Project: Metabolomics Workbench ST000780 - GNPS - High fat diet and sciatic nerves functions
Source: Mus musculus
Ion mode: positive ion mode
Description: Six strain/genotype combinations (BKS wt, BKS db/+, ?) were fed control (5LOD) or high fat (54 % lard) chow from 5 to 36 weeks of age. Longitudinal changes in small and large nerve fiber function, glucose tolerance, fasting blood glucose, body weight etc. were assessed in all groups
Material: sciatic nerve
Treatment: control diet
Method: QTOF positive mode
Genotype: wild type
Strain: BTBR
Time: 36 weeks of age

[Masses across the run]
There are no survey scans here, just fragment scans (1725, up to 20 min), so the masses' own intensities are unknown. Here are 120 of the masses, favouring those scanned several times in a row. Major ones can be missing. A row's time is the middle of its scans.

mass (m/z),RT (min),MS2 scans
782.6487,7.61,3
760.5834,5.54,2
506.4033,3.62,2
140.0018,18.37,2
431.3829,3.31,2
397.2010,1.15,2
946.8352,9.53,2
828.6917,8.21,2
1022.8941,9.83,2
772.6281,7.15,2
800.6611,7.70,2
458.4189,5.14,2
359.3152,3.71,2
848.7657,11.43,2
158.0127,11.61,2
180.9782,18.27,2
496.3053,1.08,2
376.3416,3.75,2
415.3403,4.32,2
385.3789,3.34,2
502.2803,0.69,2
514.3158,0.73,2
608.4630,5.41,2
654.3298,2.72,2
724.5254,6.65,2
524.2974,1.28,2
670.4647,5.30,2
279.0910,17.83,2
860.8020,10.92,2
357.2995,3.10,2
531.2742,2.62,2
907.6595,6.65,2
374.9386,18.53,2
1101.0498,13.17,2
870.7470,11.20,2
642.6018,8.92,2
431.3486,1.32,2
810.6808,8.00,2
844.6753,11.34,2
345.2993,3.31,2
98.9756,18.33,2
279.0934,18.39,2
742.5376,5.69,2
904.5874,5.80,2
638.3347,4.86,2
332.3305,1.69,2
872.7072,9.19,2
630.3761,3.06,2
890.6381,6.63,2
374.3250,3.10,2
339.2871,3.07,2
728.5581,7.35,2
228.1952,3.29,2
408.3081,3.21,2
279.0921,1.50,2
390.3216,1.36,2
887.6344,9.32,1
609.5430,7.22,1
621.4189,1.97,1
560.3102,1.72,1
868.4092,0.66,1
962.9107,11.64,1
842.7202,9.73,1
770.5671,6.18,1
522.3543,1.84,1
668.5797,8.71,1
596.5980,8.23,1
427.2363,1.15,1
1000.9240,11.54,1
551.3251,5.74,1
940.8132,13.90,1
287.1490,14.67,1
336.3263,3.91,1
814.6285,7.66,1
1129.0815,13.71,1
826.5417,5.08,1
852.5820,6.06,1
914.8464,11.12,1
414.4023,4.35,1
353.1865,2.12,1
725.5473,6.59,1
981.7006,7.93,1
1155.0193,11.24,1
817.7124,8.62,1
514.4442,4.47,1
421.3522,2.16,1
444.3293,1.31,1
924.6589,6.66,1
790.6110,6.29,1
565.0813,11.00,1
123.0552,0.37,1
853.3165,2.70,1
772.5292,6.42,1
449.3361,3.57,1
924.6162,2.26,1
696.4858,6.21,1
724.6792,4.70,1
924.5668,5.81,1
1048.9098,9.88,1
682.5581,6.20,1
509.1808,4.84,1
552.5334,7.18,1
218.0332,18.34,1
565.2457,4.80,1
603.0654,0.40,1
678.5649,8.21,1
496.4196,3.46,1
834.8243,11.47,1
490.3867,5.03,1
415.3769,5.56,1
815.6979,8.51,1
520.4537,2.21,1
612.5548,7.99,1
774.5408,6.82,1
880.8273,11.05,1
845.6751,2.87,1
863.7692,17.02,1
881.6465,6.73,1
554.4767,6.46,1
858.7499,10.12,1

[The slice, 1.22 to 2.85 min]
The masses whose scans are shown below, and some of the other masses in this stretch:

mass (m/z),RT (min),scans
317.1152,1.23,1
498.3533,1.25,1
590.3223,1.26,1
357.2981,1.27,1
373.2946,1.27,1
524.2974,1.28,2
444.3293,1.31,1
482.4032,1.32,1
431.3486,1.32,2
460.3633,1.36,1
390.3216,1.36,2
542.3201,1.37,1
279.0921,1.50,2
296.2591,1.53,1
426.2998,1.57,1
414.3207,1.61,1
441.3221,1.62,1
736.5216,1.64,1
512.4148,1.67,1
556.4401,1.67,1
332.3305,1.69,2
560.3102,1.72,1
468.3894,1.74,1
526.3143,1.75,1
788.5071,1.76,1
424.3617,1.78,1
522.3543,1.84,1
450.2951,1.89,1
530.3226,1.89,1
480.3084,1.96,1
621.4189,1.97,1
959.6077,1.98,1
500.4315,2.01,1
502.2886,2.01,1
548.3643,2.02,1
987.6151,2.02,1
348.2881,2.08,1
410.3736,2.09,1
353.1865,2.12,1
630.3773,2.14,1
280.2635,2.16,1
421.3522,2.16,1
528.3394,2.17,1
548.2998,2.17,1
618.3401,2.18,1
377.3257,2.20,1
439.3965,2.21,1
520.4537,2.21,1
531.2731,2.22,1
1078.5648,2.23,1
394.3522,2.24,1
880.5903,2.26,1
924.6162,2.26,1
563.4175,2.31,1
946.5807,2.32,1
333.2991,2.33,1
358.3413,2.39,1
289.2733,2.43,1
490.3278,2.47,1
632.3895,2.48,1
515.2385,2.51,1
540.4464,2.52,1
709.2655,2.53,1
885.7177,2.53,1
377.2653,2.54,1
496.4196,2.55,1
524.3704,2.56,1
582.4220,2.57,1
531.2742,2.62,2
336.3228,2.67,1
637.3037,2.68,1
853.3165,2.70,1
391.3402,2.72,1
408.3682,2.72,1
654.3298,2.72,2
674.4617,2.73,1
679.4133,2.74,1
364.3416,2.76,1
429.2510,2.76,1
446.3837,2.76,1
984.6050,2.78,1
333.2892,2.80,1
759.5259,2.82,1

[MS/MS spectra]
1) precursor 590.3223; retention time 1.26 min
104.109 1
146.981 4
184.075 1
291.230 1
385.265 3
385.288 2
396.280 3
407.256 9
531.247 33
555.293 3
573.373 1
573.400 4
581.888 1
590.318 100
Tentatively the lipid LPC 22:6 (C30H50NO7P, [M+Na]+). Estimated probability 0.62.
Assigned peaks: 146.981 C2H5NaO4P+ | 531.247 C27H41NaO7P+ (loss of C3H9N) | 590.318 C30H50NNaO7P+ precursor

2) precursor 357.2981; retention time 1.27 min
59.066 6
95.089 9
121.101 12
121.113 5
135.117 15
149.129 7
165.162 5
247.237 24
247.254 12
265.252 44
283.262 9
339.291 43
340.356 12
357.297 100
Ion C21H41O4+, likely [M+H]+ of C21H40O4; structure open. Estimated probability 0.93. Class: Glycerolipids. This scan alone may not settle the call.
Assigned peaks: 121.101 C9H13+ | 135.117 C10H15+ | 265.252 C18H33O+ (loss of C3H8O3) | 283.262 C18H35O2+ (loss of C3H6O2) | 339.291 C21H39O3+ (loss of H2O) | 357.297 C21H41O4+ precursor

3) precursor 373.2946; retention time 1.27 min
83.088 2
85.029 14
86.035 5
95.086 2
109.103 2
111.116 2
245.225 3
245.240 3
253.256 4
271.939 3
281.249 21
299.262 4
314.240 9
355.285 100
Tentatively the lipid MG 18:1;O (C21H40O5, [M+H]+). Estimated probability 0.64.
Assigned peaks: 85.029 C4H5O2+ | 281.249 C18H33O2+ (loss of C3H8O3) | 355.285 C21H39O4+ (loss of H2O)

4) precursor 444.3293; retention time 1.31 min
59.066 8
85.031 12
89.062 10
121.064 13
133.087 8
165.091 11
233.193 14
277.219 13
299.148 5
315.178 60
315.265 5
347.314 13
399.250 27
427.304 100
[M+NH4]+ of C24H42O6, probably CC(C)(C)CC(C)(C)c1ccc(OCCOCCOCCOCCOCCO)cc1. Estimated probability 0.75. Class: Benzene and substituted derivatives.
Possible structures for C24H42O6 [M+NH4]+ (probability): 75% CC(C)(C)CC(C)(C)c1ccc(OCCOCCOCCOCCOCCO)cc1 | 25% not listed
Assigned peaks: 121.064 C8H9O+ | 165.091 C10H13O2+ | 315.178 C16H27O6+ (*c1ccc(OCCOCCOCCOCCOCCO)cc1) | 347.314 C20H43O4+ (loss of C4H3NO2) | 427.304 C24H43O6+ (loss of NH3)

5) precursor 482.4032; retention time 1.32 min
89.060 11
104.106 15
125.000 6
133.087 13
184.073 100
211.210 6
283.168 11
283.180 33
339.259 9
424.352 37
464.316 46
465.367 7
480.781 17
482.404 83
Fragments with one fitting formula: 104.106 C5H14NO+, 89.060 C4H9O2+.

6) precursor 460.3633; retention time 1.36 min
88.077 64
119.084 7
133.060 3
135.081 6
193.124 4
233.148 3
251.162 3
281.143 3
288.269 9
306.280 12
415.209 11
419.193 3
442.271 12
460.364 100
Fragments with one fitting formula: 135.081 C9H11O+, 88.077 C4H10NO+.

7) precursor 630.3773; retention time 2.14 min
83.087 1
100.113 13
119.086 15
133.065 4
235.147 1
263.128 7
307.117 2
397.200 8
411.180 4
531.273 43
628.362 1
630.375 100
Fragments with one fitting formula: 119.086 C9H11+, 100.113 C6H14N+. Formula candidates: C39H52NO6+ 0.10.

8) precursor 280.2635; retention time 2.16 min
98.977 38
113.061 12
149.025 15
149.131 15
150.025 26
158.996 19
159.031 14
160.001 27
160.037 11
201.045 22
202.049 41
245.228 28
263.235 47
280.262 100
Tentative composition C18H34NO+.

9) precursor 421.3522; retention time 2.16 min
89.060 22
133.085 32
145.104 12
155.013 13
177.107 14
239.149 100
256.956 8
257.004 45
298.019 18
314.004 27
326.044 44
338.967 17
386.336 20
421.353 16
Ion formula C23H49O6+; adduct and structure open. Another ion of the same compound would help confirm this.

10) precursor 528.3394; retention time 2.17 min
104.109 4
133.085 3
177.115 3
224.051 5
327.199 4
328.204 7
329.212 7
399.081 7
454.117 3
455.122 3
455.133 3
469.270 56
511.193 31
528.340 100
Tentative composition C26H52NNaO6P+. Estimated probability 0.89.
Assigned peaks: 328.204 C17H31NO3P+ | 469.270 C23H43NaO6P+ (loss of C3H9N) | 528.340 C26H52NNaO6P+ precursor

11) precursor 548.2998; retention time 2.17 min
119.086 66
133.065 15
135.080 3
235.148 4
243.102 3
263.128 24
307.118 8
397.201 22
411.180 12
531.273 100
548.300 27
Ion C33H42NO6+, likely [M+NH4]+ of C33H38O6; structure open. Estimated probability 0.90.
Assigned peaks: 119.086 C9H11+ | 133.065 C9H9O+ | 235.148 C18H19+ | 263.128 C15H19O4+ | 307.118 C16H19O6+ | 397.201 C24H29O5+ (loss of C9H13NO) | 411.180 C24H27O6+ (loss of C9H15N) | 531.273 C33H39O6+ (loss of NH3) | 548.300 C33H42NO6+ precursor

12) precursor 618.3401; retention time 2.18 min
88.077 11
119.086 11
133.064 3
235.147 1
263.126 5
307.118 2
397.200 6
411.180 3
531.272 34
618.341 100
Fragments with one fitting formula: 119.086 C9H11+, 88.077 C4H10NO+. Formula candidates: C37H48NO7+ 0.14; C30H53NO10P+ 0.11.

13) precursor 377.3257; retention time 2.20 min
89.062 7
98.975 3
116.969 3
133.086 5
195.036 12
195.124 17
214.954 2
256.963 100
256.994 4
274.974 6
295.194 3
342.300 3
Tentative composition C21H45O5+. Much of the strong signal is not assigned to this ion.

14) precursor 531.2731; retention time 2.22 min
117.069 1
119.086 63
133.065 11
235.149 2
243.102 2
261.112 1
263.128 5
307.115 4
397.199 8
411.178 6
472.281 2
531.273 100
Elutes with scan 11, and together they fit one molecule, C33H38O6, as [M+NH4]+ there and [M+H]+ here. That would make the ion C33H39O6+.
Assigned peaks: 119.086 C9H11+ | 133.065 C9H9O+ | 263.128 C15H19O4+ | 307.115 C16H19O6+ | 397.199 C24H29O5+ (loss of C9H10O) | 411.178 C24H27O6+ (loss of C9H12) | 531.273 C33H39O6+ precursor

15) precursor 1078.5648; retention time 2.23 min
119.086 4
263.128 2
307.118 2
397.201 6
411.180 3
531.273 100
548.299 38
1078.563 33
Appears at about the same time as scan 11, and the two masses fit one molecule, C33H38O6, as [M+NH4]+ there and [2M+NH4]+ here. So this ion is probably C66H80NO12+.

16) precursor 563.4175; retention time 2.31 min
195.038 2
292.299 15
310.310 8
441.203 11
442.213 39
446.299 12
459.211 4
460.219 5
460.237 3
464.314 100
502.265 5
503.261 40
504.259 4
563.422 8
Tentatively the lipid SM 24:1;O2 (C29H59N2O6P, [M+H]+). Estimated probability 0.67.
Assigned peaks: 292.299 C20H38N+ | 310.310 C20H40NO+ | 464.314 C23H47NO6P+ (loss of C6H13N) | 563.422 C29H60N2O6P+ precursor

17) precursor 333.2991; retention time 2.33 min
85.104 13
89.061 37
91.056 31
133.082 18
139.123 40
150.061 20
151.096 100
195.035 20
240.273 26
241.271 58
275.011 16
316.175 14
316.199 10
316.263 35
[M+H]+ of C19H40O4; a weak lead is 2-[2-(2-tridecoxyethoxy)ethoxy]ethanol, CCCCCCCCCCCCCOCCOCCOCCO or something close to it.

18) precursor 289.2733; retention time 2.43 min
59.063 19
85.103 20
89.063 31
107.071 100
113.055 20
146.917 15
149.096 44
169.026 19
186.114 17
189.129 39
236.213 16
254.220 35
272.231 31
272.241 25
Tentative composition C17H37O3+. This scan alone may not settle the call.

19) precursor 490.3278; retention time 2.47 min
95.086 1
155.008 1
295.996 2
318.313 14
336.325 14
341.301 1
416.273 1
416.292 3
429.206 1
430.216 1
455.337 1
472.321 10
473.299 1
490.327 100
Precursor loses H2O to 472.321. Formula candidates: C27H44N3O5+ 0.54; C24H48N3O5S+ 0.46. If right, neutral C27H43N3O5, [M+H]+. Assuming C27H44N3O5+: assigned ions: 473.299 C27H41N2O5+, 472.321 C27H42N3O4+, 416.292 C24H38N3O3+, 155.008 C5H3N2O4+, 95.086 C7H11+.

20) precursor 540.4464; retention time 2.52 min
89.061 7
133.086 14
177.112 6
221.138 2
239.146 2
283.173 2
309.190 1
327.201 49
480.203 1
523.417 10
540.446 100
Ion C28H62NO8+, likely [M+NH4]+ of C28H58O8; structure open. Estimated probability 0.87.
Possible structures for C28H58O8 [M+NH4]+ (probability): 26% CCCCCCCCCCCCCCOCCOCCOCCOCCOCCOCCOCCO | 6% CCCCCCCCCCCCC(C)OCCOCCOCCOCCOCCOCCOCCO (in silico) | 68% not listed
Assigned peaks: 327.201 C14H31O8+ | 523.417 C28H59O8+ (loss of NH3) | 540.446 C28H62NO8+ precursor

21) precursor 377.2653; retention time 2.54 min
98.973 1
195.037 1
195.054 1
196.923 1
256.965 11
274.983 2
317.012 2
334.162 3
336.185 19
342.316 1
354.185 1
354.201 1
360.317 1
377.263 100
Tentative composition C21H38NaO4+. Another ion of the same compound would help confirm this.

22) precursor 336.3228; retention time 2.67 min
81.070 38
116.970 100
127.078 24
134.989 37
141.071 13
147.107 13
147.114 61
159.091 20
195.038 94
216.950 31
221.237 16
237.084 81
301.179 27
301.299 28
Fragments with one fitting formula: 81.070 C6H9+.

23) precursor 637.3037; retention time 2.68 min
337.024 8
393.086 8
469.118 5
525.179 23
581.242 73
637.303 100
Tentative composition C33H51O8P2+. Another ion of the same compound would help confirm this. Estimated probability 0.75.
Assigned peaks: 393.086 C15H23O8P2+ | 469.118 C21H27O8P2+ (loss of C12H24) | 525.179 C25H35O8P2+ (loss of C8H16) | 581.242 C29H43O8P2+ (loss of C4H8) | 637.303 C33H51O8P2+ precursor

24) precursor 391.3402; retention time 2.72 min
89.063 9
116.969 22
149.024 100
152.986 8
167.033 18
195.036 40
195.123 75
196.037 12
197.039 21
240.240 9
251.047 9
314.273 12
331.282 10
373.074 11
Tentative composition C22H47O5+.

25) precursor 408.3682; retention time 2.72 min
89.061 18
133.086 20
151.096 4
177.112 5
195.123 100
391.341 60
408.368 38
[M+NH4]+ of C22H46O5; a weak lead is 2-[2-[2-(2-tetradecoxyethoxy)ethoxy]ethoxy]ethanol, CCCCCCCCCCCCCCOCCOCCOCCOCCO or something close to it. Estimated probability 0.51. Class: Organooxygen compounds.
Assigned peaks: 151.096 C6H15O4+ | 195.123 C8H19O5+ | 391.341 C22H47O5+ (loss of NH3) | 408.368 C22H50NO5+ precursor

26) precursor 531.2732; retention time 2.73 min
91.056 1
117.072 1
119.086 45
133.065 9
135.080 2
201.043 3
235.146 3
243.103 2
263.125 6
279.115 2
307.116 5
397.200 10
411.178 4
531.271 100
Tentative composition C33H39O6+. Another ion of the same compound would help confirm this. Estimated probability 0.82.
Assigned peaks: 119.086 C9H11+ | 133.065 C9H9O+ | 135.080 C9H11O+ | 235.146 C18H19+ | 279.115 C22H15+ | 307.116 C16H19O6+ | 397.200 C24H29O5+ (loss of C9H10O) | 411.178 C24H27O6+ (loss of C9H12) | 531.271 C33H39O6+ precursor

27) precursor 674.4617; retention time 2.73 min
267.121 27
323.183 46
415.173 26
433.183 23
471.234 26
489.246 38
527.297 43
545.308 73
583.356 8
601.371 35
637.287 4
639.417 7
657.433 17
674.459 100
[M+NH4]+ of C39H60O8, probably CC(C)(C)c1cc(CCC(=O)OCC(CO)(CO)COC(=O)CCc2cc(C(C)(C)C)c(O)c(C(C)(C)C)c2)cc(C(C)(C)C)c1O. Estimated probability 0.71. Class: Benzene and substituted derivatives.
Possible structures for C39H60O8 [M+NH4]+ (probability): 71% CC(C)(C)c1cc(CCC(=O)OCC(CO)(CO)COC(=O)CCc2cc(C(C)(C)C)c(O)c(C(C)(C)C)c2)cc(C(C)(C)C)c1O | 29% not listed
Assigned peaks: 267.121 C14H19O5+ | 323.183 C18H27O5+ | 433.183 C23H29O8+ | 489.246 C27H37O8+ (loss of C12H27N) | 545.308 C31H45O8+ (loss of C8H19N) | 601.371 C35H53O8+ (loss of C4H11N) | 657.433 C39H61O8+ (loss of NH3) | 674.459 C39H64NO8+ precursor

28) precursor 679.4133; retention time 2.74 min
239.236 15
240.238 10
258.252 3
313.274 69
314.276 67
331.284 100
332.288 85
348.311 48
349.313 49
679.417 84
Comes out with scan 27, and together they fit one molecule, C39H60O8, as [M+NH4]+ there and [M+Na]+ here. Tentatively CC(C)(C)c1cc(CCC(=O)OCC(CO)(CO)COC(=O)CCc2cc(C(C)(C)C)c(O)c(C(C)(C)C)c2)cc(C(C)(C)C)c1O (C39H60O8, [M+Na]+). Another ion of the same compound would help confirm this. Estimated probability 0.68.
Assigned peaks: 239.236 C16H31O+ | 313.274 C19H37O3+ | 331.284 C19H39O4+ | 349.313 C23H41O2+ | 679.417 C39H60NaO8+ precursor

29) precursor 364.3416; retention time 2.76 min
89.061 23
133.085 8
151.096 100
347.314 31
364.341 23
Likely 2-[2-(2-tetradecoxyethoxy)ethoxy]ethanol, CCCCCCCCCCCCCCOCCOCCOCCO or a close isomer (C20H42O4, [M+NH4]+). Estimated probability 0.72. Class: Organooxygen compounds.
Assigned peaks: 151.096 C6H15O4+ | 347.314 C20H43O4+ (loss of NH3) | 364.341 C20H46NO4+ precursor

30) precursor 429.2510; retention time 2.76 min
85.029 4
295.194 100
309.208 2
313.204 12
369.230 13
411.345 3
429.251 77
Precursor loses C2H4O2 to 369.230. Formula candidates: C28H33N2O2+ 0.18.

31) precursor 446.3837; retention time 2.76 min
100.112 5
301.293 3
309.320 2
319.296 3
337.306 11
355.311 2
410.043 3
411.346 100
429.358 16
Ion C25H52NO5+, likely [M+NH4]+ of C25H48O5; structure open. Estimated probability 0.98.
Assigned peaks: 411.346 C25H47O4+ (loss of H2O + NH3) | 429.358 C25H49O5+ (loss of NH3)

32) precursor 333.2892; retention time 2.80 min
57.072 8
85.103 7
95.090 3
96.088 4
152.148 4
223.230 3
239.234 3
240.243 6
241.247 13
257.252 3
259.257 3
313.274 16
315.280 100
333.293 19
Precursor loses H2O to 315.280. Formula candidates: C21H37N2O+ 0.78. If right, neutral C21H36N2O, [M+H]+.

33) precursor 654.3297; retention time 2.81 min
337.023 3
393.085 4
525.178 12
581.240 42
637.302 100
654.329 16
Tentative composition C33H54NO8P2+. Estimated probability 0.51.
Possible structures for C33H50O8P2 [M+NH4]+ (probability): 38% CC(C)(C)c1ccc(OP2(=O)OCC3(CO2)COP(=O)(Oc2ccc(C(C)(C)C)cc2C(C)(C)C)OC3)c(C(C)(C)C)c1 | 62% not listed
Assigned peaks: 525.178 C25H35O8P2+ (loss of C8H19N) | 581.240 C29H43O8P2+ (loss of C4H11N) | 637.302 C33H51O8P2+ (loss of NH3) | 654.329 C33H54NO8P2+ precursor

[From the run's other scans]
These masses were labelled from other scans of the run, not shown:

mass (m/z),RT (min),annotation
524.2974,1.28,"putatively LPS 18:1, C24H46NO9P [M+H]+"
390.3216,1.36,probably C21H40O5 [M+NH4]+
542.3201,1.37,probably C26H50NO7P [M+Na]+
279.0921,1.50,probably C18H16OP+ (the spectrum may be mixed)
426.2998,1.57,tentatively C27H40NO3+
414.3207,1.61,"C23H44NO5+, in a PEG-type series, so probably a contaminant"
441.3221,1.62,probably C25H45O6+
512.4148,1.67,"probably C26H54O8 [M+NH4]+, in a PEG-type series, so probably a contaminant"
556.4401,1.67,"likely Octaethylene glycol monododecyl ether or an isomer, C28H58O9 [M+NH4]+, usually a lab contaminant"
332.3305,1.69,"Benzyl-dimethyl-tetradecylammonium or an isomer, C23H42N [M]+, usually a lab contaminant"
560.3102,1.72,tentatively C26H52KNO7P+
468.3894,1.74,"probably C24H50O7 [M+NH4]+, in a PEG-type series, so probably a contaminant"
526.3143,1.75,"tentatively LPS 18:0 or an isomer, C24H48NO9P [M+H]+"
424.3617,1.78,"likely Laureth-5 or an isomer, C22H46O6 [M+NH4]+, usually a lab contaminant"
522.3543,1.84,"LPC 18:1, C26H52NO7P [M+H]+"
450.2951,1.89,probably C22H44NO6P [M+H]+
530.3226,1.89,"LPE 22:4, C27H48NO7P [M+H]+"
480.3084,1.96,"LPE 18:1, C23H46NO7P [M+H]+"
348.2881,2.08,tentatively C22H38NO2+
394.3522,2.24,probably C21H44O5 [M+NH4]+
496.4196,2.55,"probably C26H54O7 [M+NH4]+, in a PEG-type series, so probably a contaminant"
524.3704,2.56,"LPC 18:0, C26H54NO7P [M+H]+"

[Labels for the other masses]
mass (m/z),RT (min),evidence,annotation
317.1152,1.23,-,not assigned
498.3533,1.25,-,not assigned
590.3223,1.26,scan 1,"tentatively LPC 22:6, C30H50NO7P [M+Na]+"
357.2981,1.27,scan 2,probably C21H40O4 [M+H]+
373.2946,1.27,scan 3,"tentatively MG 18:1;O, C21H40O5 [M+H]+"
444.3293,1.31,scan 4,"likely CC(C)(C)CC(C)(C)c1ccc(OCCOCCOCCOCCOCCO)cc1, C24H42O6 [M+NH4]+, usually a lab contaminant"
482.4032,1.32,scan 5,not assigned
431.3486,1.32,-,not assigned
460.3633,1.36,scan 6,not assigned
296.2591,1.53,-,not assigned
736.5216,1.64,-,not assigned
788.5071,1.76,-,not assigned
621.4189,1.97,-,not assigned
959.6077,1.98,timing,probably [2M+H]+ of the molecule that gives 480.3084 (LPE 18:1)
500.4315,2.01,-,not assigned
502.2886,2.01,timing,probably [M+Na]+ of the molecule that gives 480.3084 (LPE 18:1)
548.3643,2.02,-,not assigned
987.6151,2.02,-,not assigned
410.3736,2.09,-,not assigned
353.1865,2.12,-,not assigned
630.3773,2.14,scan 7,not assigned
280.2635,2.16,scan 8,tentatively C18H34NO+
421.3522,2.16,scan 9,probably C23H49O6+
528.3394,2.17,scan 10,tentatively C26H52NNaO6P+
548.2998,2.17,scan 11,probably C33H38O6 [M+NH4]+
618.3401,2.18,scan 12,not assigned
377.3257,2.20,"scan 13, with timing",probably [M+H]+ of the molecule that gives 394.3522 (C21H44O5)
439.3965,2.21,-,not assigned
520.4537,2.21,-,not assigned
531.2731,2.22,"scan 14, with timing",probably [M+H]+ of the molecule that gives 548.2998 (C33H38O6)
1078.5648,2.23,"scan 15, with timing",probably [2M+NH4]+ of the molecule that gives 548.2998 (C33H38O6)
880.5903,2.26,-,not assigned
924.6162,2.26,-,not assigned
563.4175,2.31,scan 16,"tentatively SM 24:1;O2, C29H59N2O6P [M+H]+"
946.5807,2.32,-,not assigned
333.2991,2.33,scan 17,"tentatively 2-[2-(2-tridecoxyethoxy)ethoxy]ethanol or an isomer, C19H40O4 [M+H]+, usually a lab contaminant"
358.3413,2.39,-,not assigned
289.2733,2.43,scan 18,tentatively C17H37O3+
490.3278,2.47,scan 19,not assigned
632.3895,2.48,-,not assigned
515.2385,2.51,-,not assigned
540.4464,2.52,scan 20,"probably C28H58O8 [M+NH4]+, in a PEG-type series, so probably a contaminant"
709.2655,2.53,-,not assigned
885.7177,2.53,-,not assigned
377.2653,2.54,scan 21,tentatively C21H38NaO4+
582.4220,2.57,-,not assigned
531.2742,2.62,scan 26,tentatively C33H39O6+
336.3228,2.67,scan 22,not assigned
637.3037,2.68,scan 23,tentatively C33H51O8P2+
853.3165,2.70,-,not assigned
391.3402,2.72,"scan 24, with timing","probably [M+H]+ of the molecule that gives 408.3682 (C22H46O5), usually a lab contaminant"
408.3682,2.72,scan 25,"tentatively 2-[2-[2-(2-tetradecoxyethoxy)ethoxy]ethoxy]ethanol or an isomer, C22H46O5 [M+NH4]+, usually a lab contaminant"
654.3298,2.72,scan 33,tentatively C33H54NO8P2+
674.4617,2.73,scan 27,"likely CC(C)(C)c1cc(CCC(=O)OCC(CO)(CO)COC(=O)CCc2cc(C(C)(C)C)c(O)c(C(C)(C)C)c2)cc(C(C)(C)C)c1O, C39H60O8 [M+NH4]+, usually a lab contaminant"
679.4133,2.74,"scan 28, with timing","probably [M+Na]+ of the molecule that gives 674.4617 (C39H60O8), usually a lab contaminant"
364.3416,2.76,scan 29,"likely 2-[2-(2-tetradecoxyethoxy)ethoxy]ethanol or an isomer, C20H42O4 [M+NH4]+, usually a lab contaminant"
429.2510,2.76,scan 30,not assigned
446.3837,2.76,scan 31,probably C25H48O5 [M+NH4]+
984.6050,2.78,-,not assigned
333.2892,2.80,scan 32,not assigned
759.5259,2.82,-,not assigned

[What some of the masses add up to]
- At 1.96 min, 3 masses probably come from one molecule, LPE 18:1 (C23H46NO7P): 480.3084 [M+H]+, 502.2886 [M+Na]+ and 959.6077 [2M+H]+.
- At 2.17 min, 3 masses probably come from one molecule, C33H38O6: 548.2998 [M+NH4]+, 531.2731 [M+H]+ and 1078.5648 [2M+NH4]+.
- At 2.24 min, 2 masses probably come from one molecule, C21H44O5: 394.3522 [M+NH4]+ and 377.3257 [M+H]+.
- At 2.72 min, 2 masses probably come from one molecule, tentatively 2-[2-[2-(2-tetradecoxyethoxy)ethoxy]ethoxy]ethanol or an isomer (C22H46O5), usually a lab contaminant: 408.3682 [M+NH4]+ and 391.3402 [M+H]+.
- At 2.73 min, 2 masses probably come from one molecule, likely CC(C)(C)c1cc(CCC(=O)OCC(CO)(CO)COC(=O)CCc2cc(C(C)(C)C)c(O)c(C(C)(C)C)c2)cc(C(C)(C)C)c1O (C39H60O8), usually a lab contaminant: 674.4617 [M+NH4]+ and 679.4133 [M+Na]+.